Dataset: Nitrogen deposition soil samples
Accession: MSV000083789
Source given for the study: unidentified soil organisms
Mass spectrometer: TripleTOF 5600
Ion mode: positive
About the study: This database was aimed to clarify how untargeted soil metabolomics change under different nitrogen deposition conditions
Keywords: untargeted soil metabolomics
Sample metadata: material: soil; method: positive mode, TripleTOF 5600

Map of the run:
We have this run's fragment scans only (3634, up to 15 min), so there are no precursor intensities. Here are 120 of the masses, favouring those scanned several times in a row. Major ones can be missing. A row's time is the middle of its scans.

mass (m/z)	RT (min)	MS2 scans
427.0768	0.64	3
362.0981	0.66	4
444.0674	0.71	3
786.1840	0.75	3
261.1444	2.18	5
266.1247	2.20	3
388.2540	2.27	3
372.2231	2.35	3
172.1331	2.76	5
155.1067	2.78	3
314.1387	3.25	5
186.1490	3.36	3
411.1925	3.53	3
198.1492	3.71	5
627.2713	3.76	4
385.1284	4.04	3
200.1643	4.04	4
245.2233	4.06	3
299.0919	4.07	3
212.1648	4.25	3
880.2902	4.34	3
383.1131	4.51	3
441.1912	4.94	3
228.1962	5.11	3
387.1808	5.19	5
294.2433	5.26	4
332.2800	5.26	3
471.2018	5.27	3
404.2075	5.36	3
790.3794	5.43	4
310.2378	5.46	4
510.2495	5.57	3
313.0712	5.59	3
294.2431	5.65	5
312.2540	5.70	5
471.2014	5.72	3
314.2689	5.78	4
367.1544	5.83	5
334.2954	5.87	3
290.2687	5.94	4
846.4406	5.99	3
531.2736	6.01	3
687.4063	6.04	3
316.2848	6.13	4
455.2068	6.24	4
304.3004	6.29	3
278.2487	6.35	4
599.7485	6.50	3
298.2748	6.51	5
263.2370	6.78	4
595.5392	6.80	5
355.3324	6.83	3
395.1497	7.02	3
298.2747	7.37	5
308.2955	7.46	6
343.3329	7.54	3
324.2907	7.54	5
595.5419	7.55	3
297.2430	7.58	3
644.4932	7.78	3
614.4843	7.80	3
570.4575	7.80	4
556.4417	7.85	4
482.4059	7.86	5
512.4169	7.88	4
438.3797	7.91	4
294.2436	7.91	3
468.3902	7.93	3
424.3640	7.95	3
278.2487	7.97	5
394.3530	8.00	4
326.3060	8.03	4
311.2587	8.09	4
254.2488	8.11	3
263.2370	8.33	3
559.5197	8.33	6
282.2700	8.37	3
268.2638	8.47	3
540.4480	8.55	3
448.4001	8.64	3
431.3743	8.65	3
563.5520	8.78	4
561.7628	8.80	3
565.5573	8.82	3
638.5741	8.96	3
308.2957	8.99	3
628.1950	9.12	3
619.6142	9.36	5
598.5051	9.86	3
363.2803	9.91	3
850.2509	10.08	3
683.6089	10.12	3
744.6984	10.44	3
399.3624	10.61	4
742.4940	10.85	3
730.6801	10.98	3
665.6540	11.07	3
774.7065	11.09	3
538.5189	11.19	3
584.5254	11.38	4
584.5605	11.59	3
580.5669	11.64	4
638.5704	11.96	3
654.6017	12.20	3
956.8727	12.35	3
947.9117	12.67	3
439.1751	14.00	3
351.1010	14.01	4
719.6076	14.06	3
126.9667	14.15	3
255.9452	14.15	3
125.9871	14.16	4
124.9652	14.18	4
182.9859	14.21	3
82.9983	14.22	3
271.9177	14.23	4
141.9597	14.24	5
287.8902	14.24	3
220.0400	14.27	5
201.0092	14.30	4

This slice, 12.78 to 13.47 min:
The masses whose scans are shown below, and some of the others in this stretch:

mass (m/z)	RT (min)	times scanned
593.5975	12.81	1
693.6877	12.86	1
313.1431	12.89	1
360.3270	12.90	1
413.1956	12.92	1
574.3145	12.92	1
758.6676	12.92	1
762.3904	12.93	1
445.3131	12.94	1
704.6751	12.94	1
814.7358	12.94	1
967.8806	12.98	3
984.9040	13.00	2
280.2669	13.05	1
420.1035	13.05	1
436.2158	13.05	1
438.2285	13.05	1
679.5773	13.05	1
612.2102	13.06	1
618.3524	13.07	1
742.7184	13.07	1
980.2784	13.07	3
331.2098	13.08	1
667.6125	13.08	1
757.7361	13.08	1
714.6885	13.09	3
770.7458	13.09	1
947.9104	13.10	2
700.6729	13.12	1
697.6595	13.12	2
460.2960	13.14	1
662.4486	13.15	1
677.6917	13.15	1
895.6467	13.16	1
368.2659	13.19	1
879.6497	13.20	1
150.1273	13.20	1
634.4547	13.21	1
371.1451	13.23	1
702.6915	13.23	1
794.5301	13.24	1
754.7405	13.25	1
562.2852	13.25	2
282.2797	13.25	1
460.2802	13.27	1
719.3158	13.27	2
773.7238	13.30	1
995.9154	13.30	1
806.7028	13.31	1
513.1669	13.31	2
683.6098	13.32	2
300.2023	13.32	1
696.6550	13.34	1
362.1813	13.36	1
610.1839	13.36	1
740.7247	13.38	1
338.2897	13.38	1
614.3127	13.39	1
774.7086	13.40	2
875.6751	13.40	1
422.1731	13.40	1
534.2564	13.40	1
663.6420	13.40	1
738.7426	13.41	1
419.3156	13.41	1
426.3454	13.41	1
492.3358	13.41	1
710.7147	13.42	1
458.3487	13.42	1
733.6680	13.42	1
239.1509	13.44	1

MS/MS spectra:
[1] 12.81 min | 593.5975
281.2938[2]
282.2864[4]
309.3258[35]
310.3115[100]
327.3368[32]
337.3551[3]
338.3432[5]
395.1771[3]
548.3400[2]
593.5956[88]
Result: [M+H]+ of C38H76N2O2; probably CCCCCCCCCCCCCCCCCC(=O)NCCNC(=O)CCCCCCCCCCCCCCCCC or a near isomer. Likely class: Fatty Acyls.
Peak formulas, by exact mass:
309.3258 = C20H41N2+
310.3115 = C20H40NO+
327.3368 = C20H43N2O+
338.3432 = C22H44NO+
593.5956 = precursor

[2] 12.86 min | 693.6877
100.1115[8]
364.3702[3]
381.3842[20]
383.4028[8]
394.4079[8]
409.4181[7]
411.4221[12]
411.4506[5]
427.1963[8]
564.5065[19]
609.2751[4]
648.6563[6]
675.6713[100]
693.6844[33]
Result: Ranked ion formulas (unconfirmed): C44H89N2O3+, score 0.63. The first would be C44H88N2O3 as [M+H]+. Assuming C44H89N2O3+: fragments: 675.6713 C44H87N2O2+, 411.4221 C27H55O2+, 409.4181 C26H53N2O+, 394.4079 C26H52NO+, 383.4028 C24H51N2O+, 381.3842 C24H49N2O+, 100.1115 C6H14N+. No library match.

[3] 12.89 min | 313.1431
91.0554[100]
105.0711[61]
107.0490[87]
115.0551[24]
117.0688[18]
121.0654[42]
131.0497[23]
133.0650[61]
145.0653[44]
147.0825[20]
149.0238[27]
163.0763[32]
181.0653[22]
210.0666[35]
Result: [M+H]+ of C19H20O4; a weak lead is c1cc(OCC2CO2)ccc1Cc1ccc(C2COCO2)cc1 or something close to it.
Peak formulas, by exact mass:
91.0554 = C7H7+
105.0711 = C8H9+
107.0490 = C7H7O+
115.0551 = C9H7+
117.0688 = C9H9+
121.0654 = C8H9O+
131.0497 = C9H7O+
133.0650 = C9H9O+
145.0653 = C10H9O+
149.0238 = C8H5O3+
163.0763 = C10H11O2+
181.0653 = C13H9O+

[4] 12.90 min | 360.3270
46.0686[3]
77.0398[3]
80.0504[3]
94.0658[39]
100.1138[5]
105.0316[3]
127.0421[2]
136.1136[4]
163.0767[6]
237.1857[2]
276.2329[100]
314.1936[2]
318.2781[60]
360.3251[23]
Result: C24H42NO+; most likely C24H41NO as [M+H]+. No structure assigned.
Candidates for C24H41NO [M+H]+, with the chance of each:
CCCCCCCCCCCC(=O)Nc1c(C(C)C)cccc1C(C)C (in silico) (17%)
not listed (83%)
Peak formulas, by exact mass:
94.0658 = C6H8N+
100.1138 = C6H14N+
276.2329 = C18H30NO+
318.2781 = C21H36NO+
360.3251 = precursor

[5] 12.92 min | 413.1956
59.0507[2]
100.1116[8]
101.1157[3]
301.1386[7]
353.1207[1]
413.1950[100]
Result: Low-mass fragments fit 100.1116 C6H14N+, 59.0507 C3H7O+. Formula: undetermined. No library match.

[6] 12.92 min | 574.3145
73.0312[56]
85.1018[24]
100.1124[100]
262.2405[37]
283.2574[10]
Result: Low-mass fragments fit 100.1124 C6H14N+, 85.1018 C6H13+. Formula: undetermined. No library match.

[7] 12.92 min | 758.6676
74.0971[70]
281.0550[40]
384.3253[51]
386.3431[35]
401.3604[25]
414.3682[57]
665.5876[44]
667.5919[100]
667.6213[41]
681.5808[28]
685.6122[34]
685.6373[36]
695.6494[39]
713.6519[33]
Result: Low-mass fragments fit 74.0971 C4H12N+. Ranked ion formulas (unconfirmed): C48H88NO5+, score 0.44. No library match.

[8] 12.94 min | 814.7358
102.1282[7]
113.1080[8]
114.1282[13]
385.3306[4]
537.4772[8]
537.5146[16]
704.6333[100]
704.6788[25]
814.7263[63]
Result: Low-mass fragments fit 114.1282 C7H16N+, 113.1080 C6H13N2+, 102.1282 C6H16N+. Formula: undetermined. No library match.

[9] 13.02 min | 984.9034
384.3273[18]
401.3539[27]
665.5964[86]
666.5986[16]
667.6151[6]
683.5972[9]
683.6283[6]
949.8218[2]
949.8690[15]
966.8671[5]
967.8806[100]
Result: Neutral losses: NH3 to 967.8806, H2O + NH3 to 949.8690. Formula: undetermined. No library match.

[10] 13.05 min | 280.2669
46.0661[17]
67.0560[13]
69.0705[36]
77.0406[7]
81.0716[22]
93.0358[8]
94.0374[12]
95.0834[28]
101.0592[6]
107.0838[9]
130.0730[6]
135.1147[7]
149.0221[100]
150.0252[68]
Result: Low-mass fragments fit 81.0716 C6H9+, 69.0705 C5H9+, 46.0661 C2H8N+. Formula: undetermined. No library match.

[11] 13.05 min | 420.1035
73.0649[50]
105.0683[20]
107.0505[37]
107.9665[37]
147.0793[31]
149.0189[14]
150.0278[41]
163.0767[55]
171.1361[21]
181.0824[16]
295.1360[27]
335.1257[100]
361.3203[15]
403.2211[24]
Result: Tentative composition C19H16F6NO3+.
Candidates for C19H15F6NO3 [M+H]+, with the chance of each:
COc1ccc(C(C)=O)cc1CC(=O)Nc1cc(C(F)(F)F)cc(C(F)(F)F)c1 (14%)
not listed (86%)
Peak formulas, by exact mass:
73.0649 = C4H9O+
147.0793 = C10H11O+
149.0189 = C9H3F2+

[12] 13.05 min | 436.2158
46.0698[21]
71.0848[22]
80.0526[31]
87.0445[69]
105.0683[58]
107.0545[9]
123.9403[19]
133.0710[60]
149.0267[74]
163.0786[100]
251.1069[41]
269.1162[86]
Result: Low-mass fragments fit 87.0445 C4H7O2+, 71.0848 C5H11+. Formula: undetermined. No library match.

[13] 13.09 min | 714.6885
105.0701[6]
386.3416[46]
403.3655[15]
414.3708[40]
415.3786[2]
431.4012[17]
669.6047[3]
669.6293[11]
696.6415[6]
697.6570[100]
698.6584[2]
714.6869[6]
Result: C46H88N3O2+; most likely C46H84N2O2 as [M+NH4]+. No structure assigned.
Candidates for C46H84N2O2 [M+NH4]+, with the chance of each:
CCCCCCCCCCCCCCCCCCCC(=O)NCc1cccc(CNC(=O)CCCCCCCCCCCCCCCCC)c1 (in silico) (16%)
not listed (84%)
Peak formulas, by exact mass:
105.0701 = C8H9+
386.3416 = C26H44NO+
403.3655 = C26H47N2O+
414.3708 = C28H48NO+
431.4012 = C28H51N2O+
669.6293 = C44H81N2O2+
697.6570 = C46H85N2O2+
714.6869 = precursor

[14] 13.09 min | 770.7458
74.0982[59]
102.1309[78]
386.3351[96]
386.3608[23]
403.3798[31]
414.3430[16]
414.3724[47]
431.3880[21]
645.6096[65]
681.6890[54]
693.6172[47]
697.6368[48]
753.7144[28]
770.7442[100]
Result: Neutral losses: NH3 to 753.7144. Formula: undetermined. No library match.

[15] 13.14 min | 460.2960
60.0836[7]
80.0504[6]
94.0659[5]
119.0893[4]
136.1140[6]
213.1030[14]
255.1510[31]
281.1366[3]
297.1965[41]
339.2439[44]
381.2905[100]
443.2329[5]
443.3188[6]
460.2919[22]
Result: Low-mass fragments fit 94.0659 C6H8N+, 80.0504 C5H6N+. Ranked ion formulas (unconfirmed): C29H38N3O2+, score 0.15. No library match.

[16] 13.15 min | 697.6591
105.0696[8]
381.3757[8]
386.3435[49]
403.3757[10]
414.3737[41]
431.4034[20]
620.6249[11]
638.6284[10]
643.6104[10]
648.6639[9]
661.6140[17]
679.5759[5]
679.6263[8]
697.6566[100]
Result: Comes out with scan 13, and the two masses fit one molecule, C46H84N2O2, as [M+NH4]+ there and [M+H]+ here. The ion is then C46H85N2O2+.
Candidates for C46H84N2O2 [M+H]+, with the chance of each:
CCCCCCCCCCCCCCCCCCCC(=O)NCc1cccc(CNC(=O)CCCCCCCCCCCCCCCCC)c1 (in silico) (12%)
not listed (88%)
Peak formulas, by exact mass:
105.0696 = C8H9+
381.3757 = C25H49O2+
386.3435 = C26H44NO+
414.3737 = C28H48NO+
431.4034 = C28H51N2O+
638.6284 = C44H80NO+
643.6104 = C42H79N2O2+
697.6566 = precursor

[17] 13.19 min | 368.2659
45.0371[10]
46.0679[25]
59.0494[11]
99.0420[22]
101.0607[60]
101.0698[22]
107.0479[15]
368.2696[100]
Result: Low-mass fragments fit 101.0698 C4H9N2O+, 59.0494 C3H7O+. Formula: undetermined. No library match.

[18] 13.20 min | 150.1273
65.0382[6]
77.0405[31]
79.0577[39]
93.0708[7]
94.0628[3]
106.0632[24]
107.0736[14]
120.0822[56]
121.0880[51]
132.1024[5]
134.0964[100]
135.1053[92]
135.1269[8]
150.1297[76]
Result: Ranked ion formulas (unconfirmed): C10H16N+, score 0.81. The first would be C10H15N as [M+H]+. Assuming C10H16N+: assigned product ions: 134.0964 C9H12N+, 120.0822 C8H10N+, 93.0708 C7H9+, 65.0382 C5H5+. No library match.

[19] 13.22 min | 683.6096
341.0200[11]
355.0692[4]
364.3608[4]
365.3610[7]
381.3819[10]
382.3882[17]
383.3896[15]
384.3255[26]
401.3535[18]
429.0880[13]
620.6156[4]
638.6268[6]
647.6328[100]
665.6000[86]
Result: Tentative composition C44H79N2O3+. This ion alone may not settle the call.
Peak formulas, by exact mass:
364.3608 = C24H46NO+
381.3819 = C24H49N2O+
383.3896 = C25H51O2+
384.3255 = C26H42NO+
401.3535 = C26H45N2O+
665.6000 = C44H77N2O2+

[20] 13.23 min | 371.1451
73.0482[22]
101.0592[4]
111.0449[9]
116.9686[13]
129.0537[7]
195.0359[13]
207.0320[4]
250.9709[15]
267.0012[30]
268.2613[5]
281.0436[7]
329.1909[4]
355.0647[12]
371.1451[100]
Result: Reads as siloxane background ion.

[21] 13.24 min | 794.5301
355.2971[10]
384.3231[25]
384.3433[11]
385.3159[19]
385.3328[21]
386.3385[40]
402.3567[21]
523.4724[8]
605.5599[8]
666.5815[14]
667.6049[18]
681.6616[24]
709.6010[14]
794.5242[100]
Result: Formula: undetermined. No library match.

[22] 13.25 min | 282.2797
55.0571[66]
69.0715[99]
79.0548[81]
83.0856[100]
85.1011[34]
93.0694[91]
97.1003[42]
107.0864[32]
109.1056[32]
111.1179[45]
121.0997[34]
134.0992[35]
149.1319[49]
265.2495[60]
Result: Ranked ion formulas (unconfirmed): C18H36NO+, score 0.76. The first would be C18H35NO as [M+H]+. Assuming C18H36NO+: assigned ions: 149.1319 C11H17+, 111.1179 C8H15+, 107.0864 C8H11+, 97.1003 C7H13+, 93.0694 C7H9+, 85.1011 C6H13+, 83.0856 C6H11+, 79.0548 C6H7+, 69.0715 C5H9+. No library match.

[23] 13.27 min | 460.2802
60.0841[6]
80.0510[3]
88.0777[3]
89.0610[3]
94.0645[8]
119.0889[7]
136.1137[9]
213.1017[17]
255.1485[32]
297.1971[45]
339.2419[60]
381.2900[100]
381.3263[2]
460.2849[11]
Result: Low-mass fragments fit 136.1137 C9H14N+. Ranked ion formulas (unconfirmed): C25H38N3O5+, score 0.14. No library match.

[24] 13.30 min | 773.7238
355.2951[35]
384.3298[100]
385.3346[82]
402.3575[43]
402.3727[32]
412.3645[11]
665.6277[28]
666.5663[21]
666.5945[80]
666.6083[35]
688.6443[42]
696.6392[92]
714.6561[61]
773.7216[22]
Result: Formula: undetermined. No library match.

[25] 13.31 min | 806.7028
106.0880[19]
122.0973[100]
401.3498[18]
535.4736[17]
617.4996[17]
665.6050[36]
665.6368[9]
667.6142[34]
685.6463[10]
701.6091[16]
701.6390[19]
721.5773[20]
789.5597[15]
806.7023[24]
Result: Low-mass fragments fit 122.0973 C8H12N+, 106.0880 C4H12NO2+. Formula: undetermined. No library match.

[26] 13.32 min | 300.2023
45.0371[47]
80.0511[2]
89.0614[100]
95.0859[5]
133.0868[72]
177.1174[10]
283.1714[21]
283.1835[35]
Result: [M+NH4]+ of C12H26O7; probably Hexaethylene glycol, OCCOCCOCCOCCOCCOCCO or a near isomer.
Candidates for C12H26O7 [M+NH4]+, with the chance of each:
Hexaethylene glycol, OCCOCCOCCOCCOCCOCCO (44%)
not listed (56%)
Peak formulas, by exact mass:
89.0614 = C4H9O2+
95.0859 = C7H11+
133.0868 = C6H13O3+

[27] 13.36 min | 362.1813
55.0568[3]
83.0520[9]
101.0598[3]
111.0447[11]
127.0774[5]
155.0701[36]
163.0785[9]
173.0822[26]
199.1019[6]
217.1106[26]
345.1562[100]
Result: The ion is C16H28NO8+. Likely class: Carboxylic acids and derivatives.
Peak formulas, by exact mass:
111.0447 = C6H7O2+
155.0701 = C8H11O3+
173.0822 = C8H13O4+
345.1562 = C16H25O8+

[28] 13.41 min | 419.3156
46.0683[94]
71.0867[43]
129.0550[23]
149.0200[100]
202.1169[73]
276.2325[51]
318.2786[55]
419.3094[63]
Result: Tentative composition C26H43O4+. This scan alone may not settle the call.

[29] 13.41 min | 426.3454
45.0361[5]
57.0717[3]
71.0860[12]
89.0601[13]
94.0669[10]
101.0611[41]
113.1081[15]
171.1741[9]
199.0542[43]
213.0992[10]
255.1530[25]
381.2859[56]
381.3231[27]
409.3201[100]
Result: Neutral losses: NH3 to 409.3201, CH3NO to 381.3231, C2H7N to 381.2859. Low-mass fragments fit 113.1081 C6H13N2+, 101.0611 C5H9O2+, 89.0601 C4H9O2+, 71.0860 C5H11+. Formula: undetermined. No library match.

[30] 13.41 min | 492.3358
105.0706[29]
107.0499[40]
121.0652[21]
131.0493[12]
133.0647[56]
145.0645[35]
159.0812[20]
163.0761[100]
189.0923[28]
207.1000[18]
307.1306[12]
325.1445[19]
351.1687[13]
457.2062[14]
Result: Low-mass fragments fit 105.0706 C8H9+. Ranked ion formulas (unconfirmed): C28H46NO6+, score 0.13. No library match.

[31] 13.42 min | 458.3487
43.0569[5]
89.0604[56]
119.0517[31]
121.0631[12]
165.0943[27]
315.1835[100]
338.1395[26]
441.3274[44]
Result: C25H48NO6+; most likely C25H44O6 as [M+NH4]+. No structure assigned.
Candidates for C25H44O6 [M+NH4]+, with the chance of each:
CCCCCCCCCc1ccc(OCCOCCOCCOCCOCCO)cc1 (46%)
not listed (54%)
Peak formulas, by exact mass:
315.1835 = C16H27O6+

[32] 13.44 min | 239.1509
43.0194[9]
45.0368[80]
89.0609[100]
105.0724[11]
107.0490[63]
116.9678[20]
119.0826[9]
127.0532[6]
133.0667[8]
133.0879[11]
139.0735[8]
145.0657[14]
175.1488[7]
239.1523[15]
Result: Low-mass fragments fit 89.0609 C4H9O2+. Commonly read as 89.0609 (polyethylene glycol unit), though other structures fit. Formula: undetermined. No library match.

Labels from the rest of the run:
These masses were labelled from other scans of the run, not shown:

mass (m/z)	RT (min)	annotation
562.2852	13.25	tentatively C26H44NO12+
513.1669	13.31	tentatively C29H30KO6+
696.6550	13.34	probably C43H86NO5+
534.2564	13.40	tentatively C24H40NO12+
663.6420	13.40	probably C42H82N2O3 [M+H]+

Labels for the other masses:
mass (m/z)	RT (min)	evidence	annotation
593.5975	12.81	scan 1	likely CCCCCCCCCCCCCCCCCC(=O)NCCNC(=O)CCCCCCCCCCCCCCCCC or an isomer, C38H76N2O2 [M+H]+, usually a lab contaminant
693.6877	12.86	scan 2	no label
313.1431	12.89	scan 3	tentatively c1cc(OCC2CO2)ccc1Cc1ccc(C2COCO2)cc1 or an isomer, C19H20O4 [M+H]+
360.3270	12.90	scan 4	probably C24H41NO [M+H]+
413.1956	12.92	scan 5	no label
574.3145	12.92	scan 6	no label
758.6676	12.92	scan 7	no label
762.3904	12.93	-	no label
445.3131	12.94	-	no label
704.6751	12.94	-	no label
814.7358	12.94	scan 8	no label
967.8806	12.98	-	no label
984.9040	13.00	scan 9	no label
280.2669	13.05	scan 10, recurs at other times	no label (perhaps background, or a peak's tail)
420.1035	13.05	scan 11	tentatively C19H16F6NO3+
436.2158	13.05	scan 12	no label
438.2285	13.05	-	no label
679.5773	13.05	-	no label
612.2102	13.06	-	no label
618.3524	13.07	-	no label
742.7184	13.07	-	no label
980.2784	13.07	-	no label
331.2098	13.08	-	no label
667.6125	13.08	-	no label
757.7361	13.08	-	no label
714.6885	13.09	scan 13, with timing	probably [M+NH4]+ of the molecule that gives 697.6595 (C46H84N2O2)
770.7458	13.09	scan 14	no label
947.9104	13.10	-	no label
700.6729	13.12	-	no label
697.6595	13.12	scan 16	probably C46H84N2O2 [M+H]+
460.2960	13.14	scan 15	no label
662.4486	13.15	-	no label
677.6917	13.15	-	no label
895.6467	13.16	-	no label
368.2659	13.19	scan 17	no label
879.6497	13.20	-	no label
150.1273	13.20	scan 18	no label
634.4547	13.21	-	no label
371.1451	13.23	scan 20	probably a siloxane background ion
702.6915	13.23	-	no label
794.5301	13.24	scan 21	no label
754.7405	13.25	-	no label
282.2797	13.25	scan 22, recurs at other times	no label (perhaps background, or a peak's tail)
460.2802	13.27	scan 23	no label
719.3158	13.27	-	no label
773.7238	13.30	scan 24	no label
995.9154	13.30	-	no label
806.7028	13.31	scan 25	no label
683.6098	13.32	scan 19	tentatively C44H79N2O3+
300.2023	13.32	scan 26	likely Hexaethylene glycol or an isomer, C12H26O7 [M+NH4]+, usually a lab contaminant
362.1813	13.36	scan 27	C16H28NO8+
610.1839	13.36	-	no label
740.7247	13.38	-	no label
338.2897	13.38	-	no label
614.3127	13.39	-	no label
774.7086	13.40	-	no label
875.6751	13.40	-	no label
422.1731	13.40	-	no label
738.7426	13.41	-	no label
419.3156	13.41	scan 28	tentatively C26H43O4+
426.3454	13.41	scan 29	no label
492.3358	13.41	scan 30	no label
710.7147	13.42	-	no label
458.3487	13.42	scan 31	probably C25H44O6 [M+NH4]+
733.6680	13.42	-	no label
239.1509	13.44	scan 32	no label

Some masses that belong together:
- At 13.12 min, 2 masses probably come from one molecule, C46H84N2O2: 697.6595 [M+H]+ and 714.6885 [M+NH4]+.